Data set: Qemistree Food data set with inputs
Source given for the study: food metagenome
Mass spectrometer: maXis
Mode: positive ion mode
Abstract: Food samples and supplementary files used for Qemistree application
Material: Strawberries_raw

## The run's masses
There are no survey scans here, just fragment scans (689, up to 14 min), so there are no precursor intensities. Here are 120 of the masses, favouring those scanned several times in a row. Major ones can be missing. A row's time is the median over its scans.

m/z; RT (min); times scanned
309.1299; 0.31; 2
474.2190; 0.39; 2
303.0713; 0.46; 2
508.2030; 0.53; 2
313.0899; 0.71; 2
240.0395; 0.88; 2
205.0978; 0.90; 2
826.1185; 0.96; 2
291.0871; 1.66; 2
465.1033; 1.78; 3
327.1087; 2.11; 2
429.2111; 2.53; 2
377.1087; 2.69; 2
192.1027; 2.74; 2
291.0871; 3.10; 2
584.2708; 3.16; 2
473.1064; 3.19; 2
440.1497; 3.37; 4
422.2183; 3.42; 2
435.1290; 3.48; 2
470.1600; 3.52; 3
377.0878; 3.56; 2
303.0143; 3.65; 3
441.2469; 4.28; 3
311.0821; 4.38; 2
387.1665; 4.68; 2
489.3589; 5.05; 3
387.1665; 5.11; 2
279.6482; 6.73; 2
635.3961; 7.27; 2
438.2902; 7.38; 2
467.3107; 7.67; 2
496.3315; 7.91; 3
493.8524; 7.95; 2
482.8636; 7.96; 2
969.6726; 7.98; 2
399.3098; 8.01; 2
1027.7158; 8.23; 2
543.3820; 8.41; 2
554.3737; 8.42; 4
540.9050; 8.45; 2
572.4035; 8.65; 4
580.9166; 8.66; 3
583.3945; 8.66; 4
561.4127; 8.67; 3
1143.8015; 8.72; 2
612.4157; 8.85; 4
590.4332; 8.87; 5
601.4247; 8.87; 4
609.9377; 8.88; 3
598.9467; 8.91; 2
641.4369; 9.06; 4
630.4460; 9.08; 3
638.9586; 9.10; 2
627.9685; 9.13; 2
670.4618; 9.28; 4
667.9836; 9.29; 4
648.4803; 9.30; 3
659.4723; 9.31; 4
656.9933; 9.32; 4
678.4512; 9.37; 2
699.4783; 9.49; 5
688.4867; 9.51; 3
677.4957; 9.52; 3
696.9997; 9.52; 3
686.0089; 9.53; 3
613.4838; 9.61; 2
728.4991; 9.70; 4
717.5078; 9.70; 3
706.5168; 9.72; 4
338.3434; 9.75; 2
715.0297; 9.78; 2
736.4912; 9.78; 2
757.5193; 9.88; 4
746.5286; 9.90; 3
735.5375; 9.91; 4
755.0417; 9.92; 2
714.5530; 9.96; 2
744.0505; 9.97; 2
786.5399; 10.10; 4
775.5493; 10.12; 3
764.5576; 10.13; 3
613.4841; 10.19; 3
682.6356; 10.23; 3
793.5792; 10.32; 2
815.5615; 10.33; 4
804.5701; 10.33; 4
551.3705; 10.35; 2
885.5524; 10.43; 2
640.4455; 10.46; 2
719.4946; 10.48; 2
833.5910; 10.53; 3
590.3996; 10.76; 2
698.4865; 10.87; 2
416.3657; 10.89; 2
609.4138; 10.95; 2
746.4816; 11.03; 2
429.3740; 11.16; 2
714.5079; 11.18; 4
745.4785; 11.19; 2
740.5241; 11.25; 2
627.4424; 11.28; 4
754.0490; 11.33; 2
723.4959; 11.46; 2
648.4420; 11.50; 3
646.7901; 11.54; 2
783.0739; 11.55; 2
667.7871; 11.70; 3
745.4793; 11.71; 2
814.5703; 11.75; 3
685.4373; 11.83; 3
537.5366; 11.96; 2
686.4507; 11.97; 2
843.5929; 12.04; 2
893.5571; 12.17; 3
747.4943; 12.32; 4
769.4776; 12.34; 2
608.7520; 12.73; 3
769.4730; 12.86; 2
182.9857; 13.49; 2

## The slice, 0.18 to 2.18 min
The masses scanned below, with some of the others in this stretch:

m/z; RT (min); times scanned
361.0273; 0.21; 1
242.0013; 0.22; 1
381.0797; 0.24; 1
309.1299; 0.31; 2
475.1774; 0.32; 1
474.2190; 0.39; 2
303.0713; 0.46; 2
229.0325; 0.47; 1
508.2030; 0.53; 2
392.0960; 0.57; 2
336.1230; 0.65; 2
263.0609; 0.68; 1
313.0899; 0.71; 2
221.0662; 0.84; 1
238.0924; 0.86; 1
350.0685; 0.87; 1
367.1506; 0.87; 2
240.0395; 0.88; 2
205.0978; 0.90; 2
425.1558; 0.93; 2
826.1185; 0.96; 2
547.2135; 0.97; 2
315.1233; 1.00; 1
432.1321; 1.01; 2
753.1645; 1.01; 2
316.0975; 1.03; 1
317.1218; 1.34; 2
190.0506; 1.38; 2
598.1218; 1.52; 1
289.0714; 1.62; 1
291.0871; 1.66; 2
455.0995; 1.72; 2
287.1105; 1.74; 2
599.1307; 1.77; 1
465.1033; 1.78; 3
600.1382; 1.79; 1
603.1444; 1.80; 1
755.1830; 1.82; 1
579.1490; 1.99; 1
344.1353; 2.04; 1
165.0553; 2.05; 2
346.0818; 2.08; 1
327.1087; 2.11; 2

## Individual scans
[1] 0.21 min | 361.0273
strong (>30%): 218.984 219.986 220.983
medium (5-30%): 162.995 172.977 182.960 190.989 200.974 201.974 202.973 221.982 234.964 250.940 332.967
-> Likely inorganic or metal-containing ion. Confidence 0.80.

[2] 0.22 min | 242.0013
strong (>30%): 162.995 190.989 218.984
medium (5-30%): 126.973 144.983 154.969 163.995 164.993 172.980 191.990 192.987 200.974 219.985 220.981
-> Likely inorganic or metal-containing ion. Confidence 0.80.

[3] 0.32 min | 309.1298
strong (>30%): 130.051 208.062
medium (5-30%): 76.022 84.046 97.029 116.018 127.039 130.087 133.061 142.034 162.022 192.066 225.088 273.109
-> Likely formula C11H20N2O8 ([M+H]+, ion C11H21N2O8+). Confidence 0.95. Class: Carboxylic acids and derivatives.
Peak formulas, by exact mass: 97.029: C5H5O2+ | 127.039: C6H7O3+ (loss of C5H14N2O5) | 130.051: C5H8NO3+ (loss of C6H13NO5) | 130.087: C6H12NO2+ (loss of C5H9NO6) | 133.061: C4H9N2O3+ (loss of C7H12O5) | 142.034: C2H8NO6+ (loss of C9H13NO2) | 192.066: C10H10NO3+ | 208.062: C10H10NO4+ | 225.088: C10H13N2O4+ | 273.109: C11H17N2O6+ (loss of 2 H2O)
Chance of each structure for C11H20N2O8 [M+H]+: NC(=O)CCC(NCC(=O)C(O)C(O)C(O)CO)C(=O)O, p=0.46 | NC(=O)CCC(NC(C=O)C(O)C(O)C(O)CO)C(=O)O (in silico), p=0.04 | something else, p=0.50

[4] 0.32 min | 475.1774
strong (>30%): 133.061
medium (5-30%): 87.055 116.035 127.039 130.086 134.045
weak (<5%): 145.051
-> By mass alone: 116.035 C4H6NO3+, 87.055 C3H7N2O+. No confident formula. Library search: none.

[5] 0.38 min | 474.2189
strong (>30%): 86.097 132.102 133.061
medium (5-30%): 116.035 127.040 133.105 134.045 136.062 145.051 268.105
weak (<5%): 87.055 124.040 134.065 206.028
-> By mass alone: 127.040 C6H7O3+, 116.035 C4H6NO3+, 86.097 C5H12N+. Often a marker: 86.097 (leucine or isoleucine immonium); isomers are possible. No confident formula. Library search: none.

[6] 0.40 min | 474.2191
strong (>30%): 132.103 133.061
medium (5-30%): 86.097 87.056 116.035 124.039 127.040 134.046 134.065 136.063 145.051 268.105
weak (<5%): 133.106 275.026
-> By mass alone: 132.103 C6H14NO2+, 127.040 C6H7O3+, 116.035 C4H6NO3+, 87.056 C3H7N2O+, 86.097 C5H12N+. Often a marker: 86.097 (leucine or isoleucine immonium); isomers are possible. No confident formula. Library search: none.

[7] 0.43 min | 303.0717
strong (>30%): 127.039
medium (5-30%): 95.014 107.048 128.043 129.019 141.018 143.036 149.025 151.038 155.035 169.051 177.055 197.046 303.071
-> Likely formula C12H14O9 ([M+H]+, ion C12H15O9+). Confidence 0.93.
Peak formulas, by exact mass: 95.014: C5H3O2+ | 127.039: C6H7O3+ (loss of C6H8O6) | 129.019: C5H5O4+ (loss of C7H10O5) | 141.018: C6H5O4+ (loss of C6H10O5) | 149.025: C8H5O3+ (loss of C4H10O6) | 155.035: C7H7O4+ (loss of C5H8O5) | 169.051: C8H9O4+ (loss of C4H6O5) | 177.055: C10H9O3+ (loss of C2H6O6) | 197.046: C9H9O5+ (loss of C3H6O4) | 303.071: C12H15O9+ (precursor)
Chance of each structure for C12H14O9 [M+H]+: O=C(O)C1OC(Oc2cc(O)cc(O)c2)C(O)C(O)C1O, p=0.15 | something else, p=0.85

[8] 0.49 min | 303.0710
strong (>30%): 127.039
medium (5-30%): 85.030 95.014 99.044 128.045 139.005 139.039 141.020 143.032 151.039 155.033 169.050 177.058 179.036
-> Neutral losses: C6H8O6 to 127.039. By mass alone: 139.039 C7H7O3+, 95.014 C5H3O2+. No confident formula. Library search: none.

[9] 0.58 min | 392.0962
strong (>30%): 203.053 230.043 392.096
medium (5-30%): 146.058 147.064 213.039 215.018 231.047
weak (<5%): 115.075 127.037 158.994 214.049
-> Likely formula C16H19NO9 ([M+Na]+, ion C16H19NNaO9+). Confidence 0.96.
Peak formulas, by exact mass: 146.058: C7H9NNaO+ | 203.053: C6H12NaO6+ (loss of C10H7NO3) | 215.018: C6H8NaO7+ (loss of C10H11NO2) | 230.043: C10H9NNaO4+ (loss of C6H10O5) | 392.096: C16H19NNaO9+ (precursor)
Chance of each structure for C16H19NO9 [M+Na]+: O=C(O)CC1(OC2OC(CO)C(O)C(O)C2O)C(=O)Nc2ccccc21, p=0.16 | something else, p=0.84

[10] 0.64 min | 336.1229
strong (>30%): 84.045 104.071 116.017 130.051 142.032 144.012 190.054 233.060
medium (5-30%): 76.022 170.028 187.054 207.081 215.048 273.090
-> Likely Glutathione ethyl ester, CCOC(=O)CNC(=O)C(CS)NC(=O)CCC(N)C(=O)O or a close isomer (C12H21N3O6S, [M+H]+). Confidence 0.78. Class: Carboxylic acids and derivatives.
Peak formulas, by exact mass: 76.022: C2H6NS+ | 84.045: C4H6NO+ | 104.071: C4H10NO2+ | 116.017: C4H6NOS+ | 130.051: C5H8NO3+ | 142.032: C6H8NOS+ (loss of C6H14N2O5) | 144.012: C5H6NO2S+ (loss of C7H16N2O4) | 170.028: C7H8NO2S+ (loss of C5H14N2O4) | 187.054: C7H11N2O2S+ (loss of C5H11NO4) | 190.054: C7H12NO3S+ (loss of C5H10N2O3) | 207.081: C7H15N2O3S+ (loss of C5H7NO3) | 233.060: C8H13N2O4S+ (loss of C4H9NO2) | 273.090: C11H17N2O4S+ (loss of CH5NO2)

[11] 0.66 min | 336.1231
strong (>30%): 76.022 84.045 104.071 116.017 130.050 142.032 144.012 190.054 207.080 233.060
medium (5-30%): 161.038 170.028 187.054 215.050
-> Likely Glutathione ethyl ester, CCOC(=O)CNC(=O)C(CS)NC(=O)CCC(N)C(=O)O or a close isomer (C12H21N3O6S, [M+H]+). Confidence 0.78. Class: Carboxylic acids and derivatives.
Peak formulas, by exact mass: 76.022: C2H6NS+ | 84.045: C4H6NO+ | 104.071: C4H10NO2+ | 116.017: C4H6NOS+ | 130.050: C5H8NO3+ | 142.032: C6H8NOS+ (loss of C6H14N2O5) | 144.012: C5H6NO2S+ (loss of C7H16N2O4) | 161.038: C5H9N2O2S+ (loss of C7H13NO4) | 170.028: C7H8NO2S+ (loss of C5H14N2O4) | 187.054: C7H11N2O2S+ (loss of C5H11NO4) | 190.054: C7H12NO3S+ (loss of C5H10N2O3) | 207.080: C7H15N2O3S+ (loss of C5H7NO3) | 215.050: C8H11N2O3S+ (loss of C4H11NO3) | 233.060: C8H13N2O4S+ (loss of C4H9NO2)

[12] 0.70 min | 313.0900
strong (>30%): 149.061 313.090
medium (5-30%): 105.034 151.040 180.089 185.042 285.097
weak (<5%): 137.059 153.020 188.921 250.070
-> Likely formula C12H18O8 ([M+Na]+, ion C12H18NaO8+). A better scan would help confirm this. Confidence 0.90.
Peak formulas, by exact mass: 105.034: C7H5O+ | 149.061: C9H9O2+ | 151.040: C8H7O3+ | 185.042: C6H10NaO5+ (loss of C6H8O3) | 313.090: C12H18NaO8+ (precursor)
Chance of each structure for C12H18O8 [M+Na]+: 2,5-dimethyl-4-hydroxy-3(2H)-furanone beta-glucopyranoside, CC1=C(OC2OC(CO)C(O)C(O)C2O)C(=O)C(C)O1, p=0.41 | CC1=C(OC2OC(CO)C(O)C(O)C2O)OC(C)C1=O, p=0.07 | CC1=C(OC2OC(CO)C(O)C(O)C2O)C(=O)OC1C, p=0.06 | something else, p=0.46

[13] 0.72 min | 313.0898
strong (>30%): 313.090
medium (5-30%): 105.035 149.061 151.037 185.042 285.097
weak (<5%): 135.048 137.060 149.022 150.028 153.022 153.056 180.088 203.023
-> Likely formula C12H18O8 ([M+Na]+, ion C12H18NaO8+). Confidence 0.94.
Peak formulas, by exact mass: 137.060: C8H9O2+ (loss of C4H9NaO6) | 149.022: C6H6NaO3+ (loss of C6H12O5) | 149.061: C9H9O2+ | 151.037: C6H8NaO3+ (loss of C6H10O5) | 153.056: C8H9O3+ (loss of C4H9NaO5) | 185.042: C6H10NaO5+ (loss of C6H8O3) | 313.090: C12H18NaO8+ (precursor)
Chance of each structure for C12H18O8 [M+Na]+: 2,5-dimethyl-4-hydroxy-3(2H)-furanone beta-glucopyranoside, CC1=C(OC2OC(CO)C(O)C(O)C2O)C(=O)C(C)O1, p=0.46 | CC1=C(OC2OC(CO)C(O)C(O)C2O)OC(C)C1=O, p=0.07 | CC1=C(OC2OC(CO)C(O)C(O)C2O)C(=O)OC1C, p=0.06 | something else, p=0.41

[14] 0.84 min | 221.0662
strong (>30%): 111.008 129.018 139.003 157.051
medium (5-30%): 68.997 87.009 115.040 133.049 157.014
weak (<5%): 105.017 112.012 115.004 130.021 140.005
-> Likely formula C8H12O7 ([M+H]+, ion C8H13O7+). Confidence 1.00. Class: Carboxylic acids and derivatives.
Peak formulas, by exact mass: 68.997: C3HO2+ (loss of C5H12O5) | 87.009: C3H3O3+ (loss of C5H10O4) | 111.008: C5H3O3+ | 115.004: C4H3O4+ (loss of C4H10O3) | 115.040: C5H7O3+ (loss of C3H6O4) | 129.018: C5H5O4+ (loss of C3H8O3) | 133.049: C5H9O4+ (loss of C3H4O3) | 157.014: C6H5O5+ | 157.051: C7H9O4+ (loss of CH2O2 + H2O)
Chance of each structure for C8H12O7 [M+H]+: 2-(2-ethoxy-2-oxoethyl)-2-hydroxybutanedioic acid, CCOC(=O)CC(O)(CC(=O)O)C(=O)O, p=0.40 | Citronensauredimethylester, COC(=O)CC(O)(CC(=O)OC)C(=O)O, p=0.04 | 3-ethoxycarbonyl-3-hydroxypentanedioic acid, CCOC(=O)C(O)(CC(=O)O)CC(=O)O, p=0.03 | something else, p=0.53

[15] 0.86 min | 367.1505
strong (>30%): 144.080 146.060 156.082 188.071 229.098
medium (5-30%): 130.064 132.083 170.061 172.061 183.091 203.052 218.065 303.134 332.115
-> [M+H]+ of C17H22N2O7, probably 1-beta-D-Glucopyranosyl-L-tryptophan, NC(Cc1cn(C2OC(CO)C(O)C(O)C2O)c2ccccc12)C(=O)O. Confidence 0.71. Class: Nucleoside and nucleotide analogues.
Peak formulas, by exact mass: 144.080: C10H10N+ | 146.060: C9H8NO+ | 156.082: C11H10N+ | 170.061: C11H8NO+ (loss of C6H15NO6) | 172.061: C7H10NO4+ (loss of C10H13NO3) | 188.071: C11H10NO2+ (loss of C6H13NO5) | 229.098: C13H13N2O2+ (loss of C4H10O5) | 303.134: C16H19N2O4+ (loss of CH2O2 + H2O) | 332.115: C17H18NO6+ (loss of H2O + NH3)
Chance of each structure for C17H22N2O7 [M+H]+: 1-beta-D-Glucopyranosyl-L-tryptophan, NC(Cc1cn(C2OC(CO)C(O)C(O)C2O)c2ccccc12)C(=O)O, p=0.71 | Tryptophan 2-C-mannoside, NC(Cc1c(C2OC(CO)C(O)C(O)C2O)[nH]c2ccccc12)C(=O)O, p=0.09 | something else, p=0.20

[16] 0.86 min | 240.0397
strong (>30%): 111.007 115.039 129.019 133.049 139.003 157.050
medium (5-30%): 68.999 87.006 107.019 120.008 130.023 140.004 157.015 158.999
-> By mass alone: 111.007 C5H3O3+. No confident formula. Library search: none.

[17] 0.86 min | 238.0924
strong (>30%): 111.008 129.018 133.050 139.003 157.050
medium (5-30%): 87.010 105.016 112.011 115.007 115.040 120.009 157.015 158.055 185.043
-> Elutes with scan 14, and the two masses fit one molecule, C8H12O7, as [M+H]+ there and [M+NH4]+ here. So this ion is probably C8H16NO7+.
Peak formulas, by exact mass: 111.008: C5H3O3+ | 115.040: C5H7O3+ (loss of C3H9NO4) | 129.018: C5H5O4+ | 133.050: C5H9O4+ (loss of C3H7NO3) | 157.015: C6H5O5+ | 157.050: C7H9O4+
Chance of each structure for C8H12O7 [M+NH4]+: 2-(2-ethoxy-2-oxoethyl)-2-hydroxybutanedioic acid, CCOC(=O)CC(O)(CC(=O)O)C(=O)O, p=0.24 | 3-ethoxycarbonyl-3-hydroxypentanedioic acid, CCOC(=O)C(O)(CC(=O)O)CC(=O)O, p=0.06 | something else, p=0.70

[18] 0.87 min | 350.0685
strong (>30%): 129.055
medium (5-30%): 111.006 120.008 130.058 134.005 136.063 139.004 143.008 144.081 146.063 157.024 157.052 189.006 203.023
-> By mass alone: 144.081 C10H10N+. No confident formula. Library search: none.

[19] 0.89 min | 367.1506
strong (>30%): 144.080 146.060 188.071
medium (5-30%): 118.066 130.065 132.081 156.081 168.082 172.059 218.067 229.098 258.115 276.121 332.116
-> [M+H]+ of C17H22N2O7, probably 1-beta-D-Glucopyranosyl-L-tryptophan, NC(Cc1cn(C2OC(CO)C(O)C(O)C2O)c2ccccc12)C(=O)O. Confidence 0.71. Class: Nucleoside and nucleotide analogues.
Peak formulas, by exact mass: 118.066: C8H8N+ | 130.065: C9H8N+ indolylmethyl (quinolinium) | 132.081: C9H10N+ | 146.060: C9H8NO+ | 156.081: C11H10N+ | 168.082: C12H10N+ (loss of C5H13NO7) | 188.071: C11H10NO2+ (loss of C6H13NO5) | 218.067: C8H12NO6+ (loss of C9H11NO) | 229.098: C13H13N2O2+ (loss of C4H10O5)
Chance of each structure for C17H22N2O7 [M+H]+: 1-beta-D-Glucopyranosyl-L-tryptophan, NC(Cc1cn(C2OC(CO)C(O)C(O)C2O)c2ccccc12)C(=O)O, p=0.71 | Tryptophan 2-C-mannoside, NC(Cc1c(C2OC(CO)C(O)C(O)C2O)[nH]c2ccccc12)C(=O)O, p=0.09 | something else, p=0.20

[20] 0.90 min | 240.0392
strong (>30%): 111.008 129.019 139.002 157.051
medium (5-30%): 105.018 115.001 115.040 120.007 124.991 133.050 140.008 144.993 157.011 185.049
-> By mass alone: 111.008 C5H3O3+, 105.018 C3H5O4+. No confident formula. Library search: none.

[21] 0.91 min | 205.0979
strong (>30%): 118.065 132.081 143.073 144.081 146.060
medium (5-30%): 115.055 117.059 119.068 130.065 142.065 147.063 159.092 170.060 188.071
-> Putatively Tryptophan (C11H12N2O2, [M+H]+): NC(Cc1c[nH]c2ccccc12)C(=O)O A positional isomer or stereoisomer could give the same spectrum. Compound class: Organoheterocyclic compounds / Indoles and derivatives.
Peak formulas, by exact mass: 115.055: C9H7+ (loss of C2H6N2O2) | 118.065: C8H8N+ (loss of C3H5NO2) | 130.065: C9H8N+ indolylmethyl (quinolinium) | 132.081: C9H10N+ (loss of C2H3NO2) | 142.065: C10H8N+ (loss of CH5NO2) | 143.073: C10H9N+• | 144.081: C10H10N+ (loss of CH3NO2) | 146.060: C9H8NO+ (loss of C2H5NO) | 159.092: C10H11N2+ tryptophan immonium | 170.060: C11H8NO+ (loss of H2O + NH3) | 188.071: C11H10NO2+ (loss of NH3)

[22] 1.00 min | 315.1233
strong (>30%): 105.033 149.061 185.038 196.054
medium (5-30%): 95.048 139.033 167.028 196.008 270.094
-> [M+H]+ of C18H18O5, probably Diethylene glycol dibenzoate, O=C(OCCOCCOC(=O)c1ccccc1)c1ccccc1. Confidence 0.71.
Peak formulas, by exact mass: 105.033: C7H5O+ benzoyl | 149.061: C9H9O2+ (loss of C9H10O3)
Chance of each structure for C18H18O5 [M+H]+: Diethylene glycol dibenzoate, O=C(OCCOCCOC(=O)c1ccccc1)c1ccccc1, p=0.71 | something else, p=0.29

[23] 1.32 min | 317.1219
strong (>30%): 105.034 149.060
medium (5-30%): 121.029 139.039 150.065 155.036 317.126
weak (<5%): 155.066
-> Likely formula C14H20O8 ([M+H]+, ion C14H21O8+). Confidence 0.79.
Peak formulas, by exact mass: 105.034: C7H5O+ | 121.029: C7H5O2+ (loss of C7H16O6) | 139.039: C7H7O3+ (loss of C7H14O5) | 149.060: C9H9O2+ (loss of C5H12O6) | 317.126: C14H21O8+ (precursor)

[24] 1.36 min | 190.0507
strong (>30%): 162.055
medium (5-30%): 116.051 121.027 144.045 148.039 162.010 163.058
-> Tentative composition C10H8NO3+. This spectrum alone may not be enough to confirm it. Confidence 0.76.
Peak formulas, by exact mass: 116.051: C8H6N+ (loss of C2H2O3) | 144.045: C9H6NO+ (loss of CH2O2) | 148.039: C8H6NO2+ (loss of C2H2O) | 162.055: C9H8NO2+ (loss of CO)
Chance of each structure for C10H7NO3 [M+H]+: Kynurenic acid, O=C(O)c1cc(=O)c2ccccc2[nH]1, p=0.20 | 8-hydroxy-2-quinolinecarboxylic acid, O=C(O)c1ccc2cccc(O)c2n1, p=0.05 | something else, p=0.75

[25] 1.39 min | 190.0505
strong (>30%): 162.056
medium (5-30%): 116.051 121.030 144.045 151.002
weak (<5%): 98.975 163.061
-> [M+H]+ of C10H7NO3, probably Kynurenic acid, O=C(O)c1cc(=O)c2ccccc2[nH]1. Confidence 0.79. Class: Quinolines and derivatives.
Peak formulas, by exact mass: 116.051: C8H6N+ (loss of C2H2O3) | 121.030: C7H5O2+ (loss of C3H3NO) | 144.045: C9H6NO+ (loss of CH2O2) | 162.056: C9H8NO2+ (loss of CO)
Chance of each structure for C10H7NO3 [M+H]+: Kynurenic acid, O=C(O)c1cc(=O)c2ccccc2[nH]1, p=0.79 | 8-hydroxy-2-quinolinecarboxylic acid, O=C(O)c1ccc2cccc(O)c2n1, p=0.05 | something else, p=0.16

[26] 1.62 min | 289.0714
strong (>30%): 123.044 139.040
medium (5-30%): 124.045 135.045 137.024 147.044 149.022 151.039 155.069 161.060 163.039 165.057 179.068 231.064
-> Tentative composition C15H13O6+. This spectrum alone may not be enough to confirm it. Confidence 0.76.
Peak formulas, by exact mass: 123.044: C7H7O2+ (loss of C8H6O4) | 135.045: C8H7O2+ (loss of C7H6O4) | 137.024: C7H5O3+ (loss of C8H8O3) | 139.040: C7H7O3+ (loss of C8H6O3) | 151.039: C8H7O3+ (loss of C7H6O3) | 161.060: C10H9O2+ (loss of C5H4O4) | 163.039: C9H7O3+ (loss of C6H6O3)
Chance of each structure for C15H12O6 [M+H]+: O=C1Cc2c(O)cc(O)cc2OC1c1ccc(O)c(O)c1, p=0.10 | 2-(3,4-dihydroxyphenyl)-4H-chromene-4,5,7-triol, Oc1cc(O)c2c(c1)OC(c1ccc(O)c(O)c1)=CC2O, p=0.04 | something else, p=0.86

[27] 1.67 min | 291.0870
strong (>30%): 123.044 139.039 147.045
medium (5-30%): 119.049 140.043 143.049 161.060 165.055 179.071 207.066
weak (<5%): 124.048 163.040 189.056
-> Neutral formula C15H14O6 ([M+H]+); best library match epicatechin, SMILES Oc1cc(O)c2c(c1)OC(c1ccc(O)c(O)c1)C(O)C2. Alternative with the same formula: 3`,4,4`,5,7-Pentahydroxyflavan (Oc1cc(O)c2c(c1)OC(c1ccc(O)c(O)c1)CC2O). Compound class: Flavonoids.
Peak formulas, by exact mass: 119.049: C8H7O+ (loss of C7H8O5) | 123.044: C7H7O2+ (loss of C8H8O4) | 139.039: C7H7O3+ (loss of C8H8O3) | 143.049: C10H7O+ (loss of C5H8O5) | 147.045: C9H7O2+ (loss of C6H8O4) | 161.060: C10H9O2+ (loss of C5H6O4) | 163.040: C9H7O3+ (loss of C6H8O3) | 165.055: C9H9O3+ (loss of C6H6O3) | 179.071: C10H11O3+ (loss of C5H4O3) | 189.056: C11H9O3+ (loss of C4H6O3) | 207.066: C11H11O4+ (loss of C4H4O2)

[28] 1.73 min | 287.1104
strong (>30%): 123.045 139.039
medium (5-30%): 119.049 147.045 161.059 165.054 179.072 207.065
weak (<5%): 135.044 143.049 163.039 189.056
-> By mass alone: 123.045 C7H7O2+. Formula candidates: C11H20NaO7+ 0.12. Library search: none.

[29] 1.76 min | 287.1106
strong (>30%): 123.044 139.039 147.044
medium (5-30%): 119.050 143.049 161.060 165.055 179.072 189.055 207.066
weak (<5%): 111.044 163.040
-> Formula candidates: C11H20NaO7+ 0.17. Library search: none.

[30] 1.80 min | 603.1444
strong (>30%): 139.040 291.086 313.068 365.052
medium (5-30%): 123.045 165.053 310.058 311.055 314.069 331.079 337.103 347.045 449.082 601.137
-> By mass alone: 139.040 C7H7O3+, 123.045 C7H7O2+. No confident formula. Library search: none.

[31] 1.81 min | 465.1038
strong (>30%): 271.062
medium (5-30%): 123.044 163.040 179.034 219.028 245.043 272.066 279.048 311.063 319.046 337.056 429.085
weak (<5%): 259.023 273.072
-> Ion formula C21H21O12+; adduct and structure open. Confidence 0.99.
Peak formulas, by exact mass: 123.044: C7H7O2+ | 163.040: C9H7O3+ | 179.034: C9H7O4+ | 271.062: C15H11O5+ (loss of C6H10O7) | 311.063: C10H15O11+ (loss of C11H6O) | 319.046: C15H11O8+ (loss of C6H10O4) | 337.056: C15H13O9+ (loss of C6H8O3) | 429.085: C21H17O10+ (loss of 2 H2O)

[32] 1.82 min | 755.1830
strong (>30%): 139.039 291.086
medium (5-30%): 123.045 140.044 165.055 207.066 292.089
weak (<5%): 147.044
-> Tentative composition C36H35O18+. Confidence 0.63. Class: Flavonoids.
Peak formulas, by exact mass: 123.045: C7H7O2+ | 139.039: C7H7O3+ | 147.044: C9H7O2+ | 165.055: C9H9O3+ | 207.066: C11H11O4+ | 291.086: C15H15O6+

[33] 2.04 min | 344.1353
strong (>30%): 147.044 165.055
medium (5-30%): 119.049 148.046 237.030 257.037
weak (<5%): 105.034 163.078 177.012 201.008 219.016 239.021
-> Coumaroyl Hexoside, O=C(C=Cc1ccc(O)cc1)OC1OC(CO)C(O)C(O)C1O or a close isomer (C15H18O8, [M+NH4]+). Confidence 0.93. Class: Cinnamic acids and derivatives.
Peak formulas, by exact mass: 105.034: C7H5O+ | 119.049: C8H7O+ | 147.044: C9H7O2+ (loss of C6H15NO6) | 165.055: C9H9O3+ (loss of C6H13NO5)
Chance of each structure for C15H18O8 [M+NH4]+: Coumaroyl Hexoside, O=C(C=Cc1ccc(O)cc1)OC1OC(CO)C(O)C(O)C1O, p=0.27 | O=C(C=Cc1ccccc1O)OC1OC(CO)C(O)C(O)C1O, p=0.05 | O=C(C=Cc1ccc(O)cc1)OCC1OC(O)C(O)C(O)C1O, p=0.04 | O=C(O)C=Cc1ccc(OC2OC(CO)C(O)C(O)C2O)cc1, p=0.04 | something else, p=0.60

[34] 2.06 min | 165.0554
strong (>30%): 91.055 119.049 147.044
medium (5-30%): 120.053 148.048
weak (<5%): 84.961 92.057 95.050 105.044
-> Ion formula C9H9O3+; adduct and structure open. Confidence 1.00. Class: Cinnamic acids and derivatives.
Peak formulas, by exact mass: 91.055: C7H7+ (loss of C2H2O3) | 95.050: C6H7O+ (loss of C3H2O2) | 119.049: C8H7O+ (loss of CH2O2) | 147.044: C9H7O2+ (loss of H2O)

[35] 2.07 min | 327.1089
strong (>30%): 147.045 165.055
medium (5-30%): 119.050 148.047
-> Comes out with scan 33, and the two masses fit one molecule, C15H18O8, as [M+NH4]+ there and [M+H]+ here. Likely Coumaroyl Hexoside, O=C(C=Cc1ccc(O)cc1)OC1OC(CO)C(O)C(O)C1O or a close isomer (C15H18O8, [M+H]+). Confidence 0.80. Class: Cinnamic acids and derivatives.
Peak formulas, by exact mass: 119.050: C8H7O+ | 147.045: C9H7O2+ (loss of C6H12O6) | 165.055: C9H9O3+ (loss of C6H10O5)
Chance of each structure for C15H18O8 [M+H]+: Coumaroyl Hexoside, O=C(C=Cc1ccc(O)cc1)OC1OC(CO)C(O)C(O)C1O, p=0.33 | O=C(O)C=Cc1ccc(OC2OC(CO)C(O)C(O)C2O)cc1, p=0.07 | O=C(C=Cc1ccccc1O)OC1OC(CO)C(O)C(O)C1O, p=0.04 | O=C(C=Cc1ccc(O)cc1)OCC1OC(O)C(O)C(O)C1O, p=0.03 | O=c1ccc2c(o1)CC(OC1OC(CO)C(O)C(O)C1O)C=C2, p=0.03 | something else, p=0.50

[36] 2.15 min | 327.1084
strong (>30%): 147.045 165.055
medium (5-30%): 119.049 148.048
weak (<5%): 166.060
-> Appears at about the same time as scan 33, and together they fit one molecule, C15H18O8, as [M+NH4]+ there and [M+H]+ here. Likely Coumaroyl Hexoside, O=C(C=Cc1ccc(O)cc1)OC1OC(CO)C(O)C(O)C1O or a close isomer (C15H18O8, [M+H]+). Confidence 0.80. Class: Cinnamic acids and derivatives.
Peak formulas, by exact mass: 119.049: C8H7O+ | 147.045: C9H7O2+ (loss of C6H12O6) | 165.055: C9H9O3+ (loss of C6H10O5)
Chance of each structure for C15H18O8 [M+H]+: Coumaroyl Hexoside, O=C(C=Cc1ccc(O)cc1)OC1OC(CO)C(O)C(O)C1O, p=0.33 | O=C(O)C=Cc1ccc(OC2OC(CO)C(O)C(O)C2O)cc1, p=0.07 | O=C(C=Cc1ccccc1O)OC1OC(CO)C(O)C(O)C1O, p=0.04 | O=C(C=Cc1ccc(O)cc1)OCC1OC(O)C(O)C(O)C1O, p=0.03 | O=c1ccc2c(o1)CC(OC1OC(CO)C(O)C(O)C1O)C=C2, p=0.03 | something else, p=0.50

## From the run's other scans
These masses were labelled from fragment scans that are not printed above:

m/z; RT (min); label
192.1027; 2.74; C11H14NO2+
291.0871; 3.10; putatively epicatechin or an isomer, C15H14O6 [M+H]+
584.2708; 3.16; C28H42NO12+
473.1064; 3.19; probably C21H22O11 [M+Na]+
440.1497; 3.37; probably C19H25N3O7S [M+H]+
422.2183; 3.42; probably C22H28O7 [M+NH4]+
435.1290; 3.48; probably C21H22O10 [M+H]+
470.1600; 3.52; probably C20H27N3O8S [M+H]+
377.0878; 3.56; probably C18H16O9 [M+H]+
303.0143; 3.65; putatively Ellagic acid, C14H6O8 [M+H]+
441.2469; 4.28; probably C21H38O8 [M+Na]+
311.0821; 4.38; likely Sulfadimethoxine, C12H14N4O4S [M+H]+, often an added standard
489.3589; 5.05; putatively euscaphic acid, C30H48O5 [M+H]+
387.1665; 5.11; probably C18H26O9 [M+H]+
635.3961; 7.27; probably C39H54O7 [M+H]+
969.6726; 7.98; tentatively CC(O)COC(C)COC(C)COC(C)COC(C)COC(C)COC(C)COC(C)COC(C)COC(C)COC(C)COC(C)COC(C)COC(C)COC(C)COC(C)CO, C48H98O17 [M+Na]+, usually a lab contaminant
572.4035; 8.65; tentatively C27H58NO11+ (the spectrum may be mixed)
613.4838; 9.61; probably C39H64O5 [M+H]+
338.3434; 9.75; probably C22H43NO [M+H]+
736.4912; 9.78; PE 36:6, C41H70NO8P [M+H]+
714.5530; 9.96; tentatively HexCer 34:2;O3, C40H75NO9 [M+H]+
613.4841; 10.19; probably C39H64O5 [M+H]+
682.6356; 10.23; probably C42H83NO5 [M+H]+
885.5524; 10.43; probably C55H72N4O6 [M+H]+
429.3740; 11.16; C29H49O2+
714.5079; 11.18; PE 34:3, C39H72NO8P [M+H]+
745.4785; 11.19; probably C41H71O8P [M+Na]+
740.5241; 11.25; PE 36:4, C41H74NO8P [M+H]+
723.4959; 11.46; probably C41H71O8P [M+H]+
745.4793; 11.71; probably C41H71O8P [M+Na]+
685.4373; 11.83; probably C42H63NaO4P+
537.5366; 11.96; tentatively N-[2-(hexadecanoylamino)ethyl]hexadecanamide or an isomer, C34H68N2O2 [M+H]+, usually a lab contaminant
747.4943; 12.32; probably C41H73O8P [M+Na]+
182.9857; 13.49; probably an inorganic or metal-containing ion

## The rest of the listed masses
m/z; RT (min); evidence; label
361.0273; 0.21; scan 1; probably an inorganic or metal-containing ion
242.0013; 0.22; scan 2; probably an inorganic or metal-containing ion
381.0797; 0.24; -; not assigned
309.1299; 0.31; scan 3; probably C11H20N2O8 [M+H]+
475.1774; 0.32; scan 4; not assigned
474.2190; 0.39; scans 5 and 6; not assigned
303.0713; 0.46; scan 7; probably C12H14O9 [M+H]+
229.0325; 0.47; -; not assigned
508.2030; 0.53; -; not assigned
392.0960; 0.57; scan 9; probably C16H19NO9 [M+Na]+
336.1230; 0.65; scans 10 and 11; likely Glutathione ethyl ester or an isomer, C12H21N3O6S [M+H]+
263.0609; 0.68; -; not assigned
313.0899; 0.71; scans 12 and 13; probably C12H18O8 [M+Na]+
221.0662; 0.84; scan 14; probably C8H12O7 [M+H]+
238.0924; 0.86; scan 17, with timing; probably [M+NH4]+ of the molecule that gives 221.0662 (C8H12O7)
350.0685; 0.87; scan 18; not assigned
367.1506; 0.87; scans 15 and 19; likely 1-beta-D-Glucopyranosyl-L-tryptophan, C17H22N2O7 [M+H]+
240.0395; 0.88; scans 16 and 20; not assigned
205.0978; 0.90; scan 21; putatively Tryptophan, C11H12N2O2 [M+H]+
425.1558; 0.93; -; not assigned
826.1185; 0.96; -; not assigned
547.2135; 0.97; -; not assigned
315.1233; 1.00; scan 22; likely Diethylene glycol dibenzoate, C18H18O5 [M+H]+, usually a lab contaminant
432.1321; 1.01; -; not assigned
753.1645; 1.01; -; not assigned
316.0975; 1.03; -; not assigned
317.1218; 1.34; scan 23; probably C14H20O8 [M+H]+
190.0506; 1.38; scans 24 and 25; likely Kynurenic acid, C10H7NO3 [M+H]+
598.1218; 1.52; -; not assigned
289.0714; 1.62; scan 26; tentatively C15H13O6+
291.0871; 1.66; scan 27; putatively epicatechin or an isomer, C15H14O6 [M+H]+
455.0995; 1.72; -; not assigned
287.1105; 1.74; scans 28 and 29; not assigned
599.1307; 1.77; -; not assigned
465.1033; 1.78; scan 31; C21H21O12+
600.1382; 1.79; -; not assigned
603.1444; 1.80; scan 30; not assigned
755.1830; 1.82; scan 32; tentatively C36H35O18+
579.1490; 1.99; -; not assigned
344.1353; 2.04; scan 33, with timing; probably [M+NH4]+ of the molecule that gives 327.1087 (likely Coumaroyl Hexoside or an isomer)
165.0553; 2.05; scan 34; C9H9O3+
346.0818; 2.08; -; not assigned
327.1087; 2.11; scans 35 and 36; likely Coumaroyl Hexoside or an isomer, C15H18O8 [M+H]+
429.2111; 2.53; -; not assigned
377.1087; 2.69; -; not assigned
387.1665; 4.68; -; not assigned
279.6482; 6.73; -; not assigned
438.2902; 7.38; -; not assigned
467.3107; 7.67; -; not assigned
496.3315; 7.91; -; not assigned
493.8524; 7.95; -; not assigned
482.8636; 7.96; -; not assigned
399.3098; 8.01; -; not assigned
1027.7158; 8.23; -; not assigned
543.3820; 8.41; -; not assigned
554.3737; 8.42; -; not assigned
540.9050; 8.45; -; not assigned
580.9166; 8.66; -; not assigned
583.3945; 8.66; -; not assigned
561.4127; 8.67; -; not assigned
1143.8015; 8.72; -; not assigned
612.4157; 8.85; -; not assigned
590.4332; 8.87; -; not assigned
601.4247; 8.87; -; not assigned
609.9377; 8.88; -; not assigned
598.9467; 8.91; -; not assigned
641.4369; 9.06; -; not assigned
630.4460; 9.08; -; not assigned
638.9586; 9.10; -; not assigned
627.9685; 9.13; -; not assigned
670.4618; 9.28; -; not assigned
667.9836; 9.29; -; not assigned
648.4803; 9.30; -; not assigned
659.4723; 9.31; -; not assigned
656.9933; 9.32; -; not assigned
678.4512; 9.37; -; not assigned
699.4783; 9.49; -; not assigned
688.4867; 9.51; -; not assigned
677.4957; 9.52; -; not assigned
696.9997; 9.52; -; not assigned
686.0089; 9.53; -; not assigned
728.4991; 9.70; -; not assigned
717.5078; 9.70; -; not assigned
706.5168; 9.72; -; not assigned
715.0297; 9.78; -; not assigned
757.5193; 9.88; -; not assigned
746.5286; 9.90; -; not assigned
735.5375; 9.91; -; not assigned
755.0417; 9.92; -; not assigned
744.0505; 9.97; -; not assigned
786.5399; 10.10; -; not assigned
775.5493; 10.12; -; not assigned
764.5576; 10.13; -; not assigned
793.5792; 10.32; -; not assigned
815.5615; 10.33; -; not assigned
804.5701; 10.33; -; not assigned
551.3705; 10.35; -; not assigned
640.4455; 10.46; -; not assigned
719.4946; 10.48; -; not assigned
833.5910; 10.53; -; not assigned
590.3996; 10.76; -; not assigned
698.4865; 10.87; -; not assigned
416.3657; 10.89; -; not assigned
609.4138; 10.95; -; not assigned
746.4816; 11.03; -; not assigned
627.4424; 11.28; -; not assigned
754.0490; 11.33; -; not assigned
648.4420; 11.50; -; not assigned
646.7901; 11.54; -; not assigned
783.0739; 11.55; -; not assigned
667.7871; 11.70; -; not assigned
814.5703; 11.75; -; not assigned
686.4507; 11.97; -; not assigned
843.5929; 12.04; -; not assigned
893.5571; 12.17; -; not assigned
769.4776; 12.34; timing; probably [M+2Na-H]+ of the molecule that gives 747.4943 (C41H73O8P)
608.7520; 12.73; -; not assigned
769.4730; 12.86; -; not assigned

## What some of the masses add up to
- At 0.84 min, 2 masses probably come from one molecule, C8H12O7: 221.0662 [M+H]+ and 238.0924 [M+NH4]+.
- At 2.11 min, 2 masses probably come from one molecule, likely Coumaroyl Hexoside or an isomer (C15H18O8): 327.1087 [M+H]+ and 344.1353 [M+NH4]+.
- At 12.32 min, 2 masses probably come from one molecule, C41H73O8P: 747.4943 [M+Na]+ and 769.4776 [M+2Na-H]+.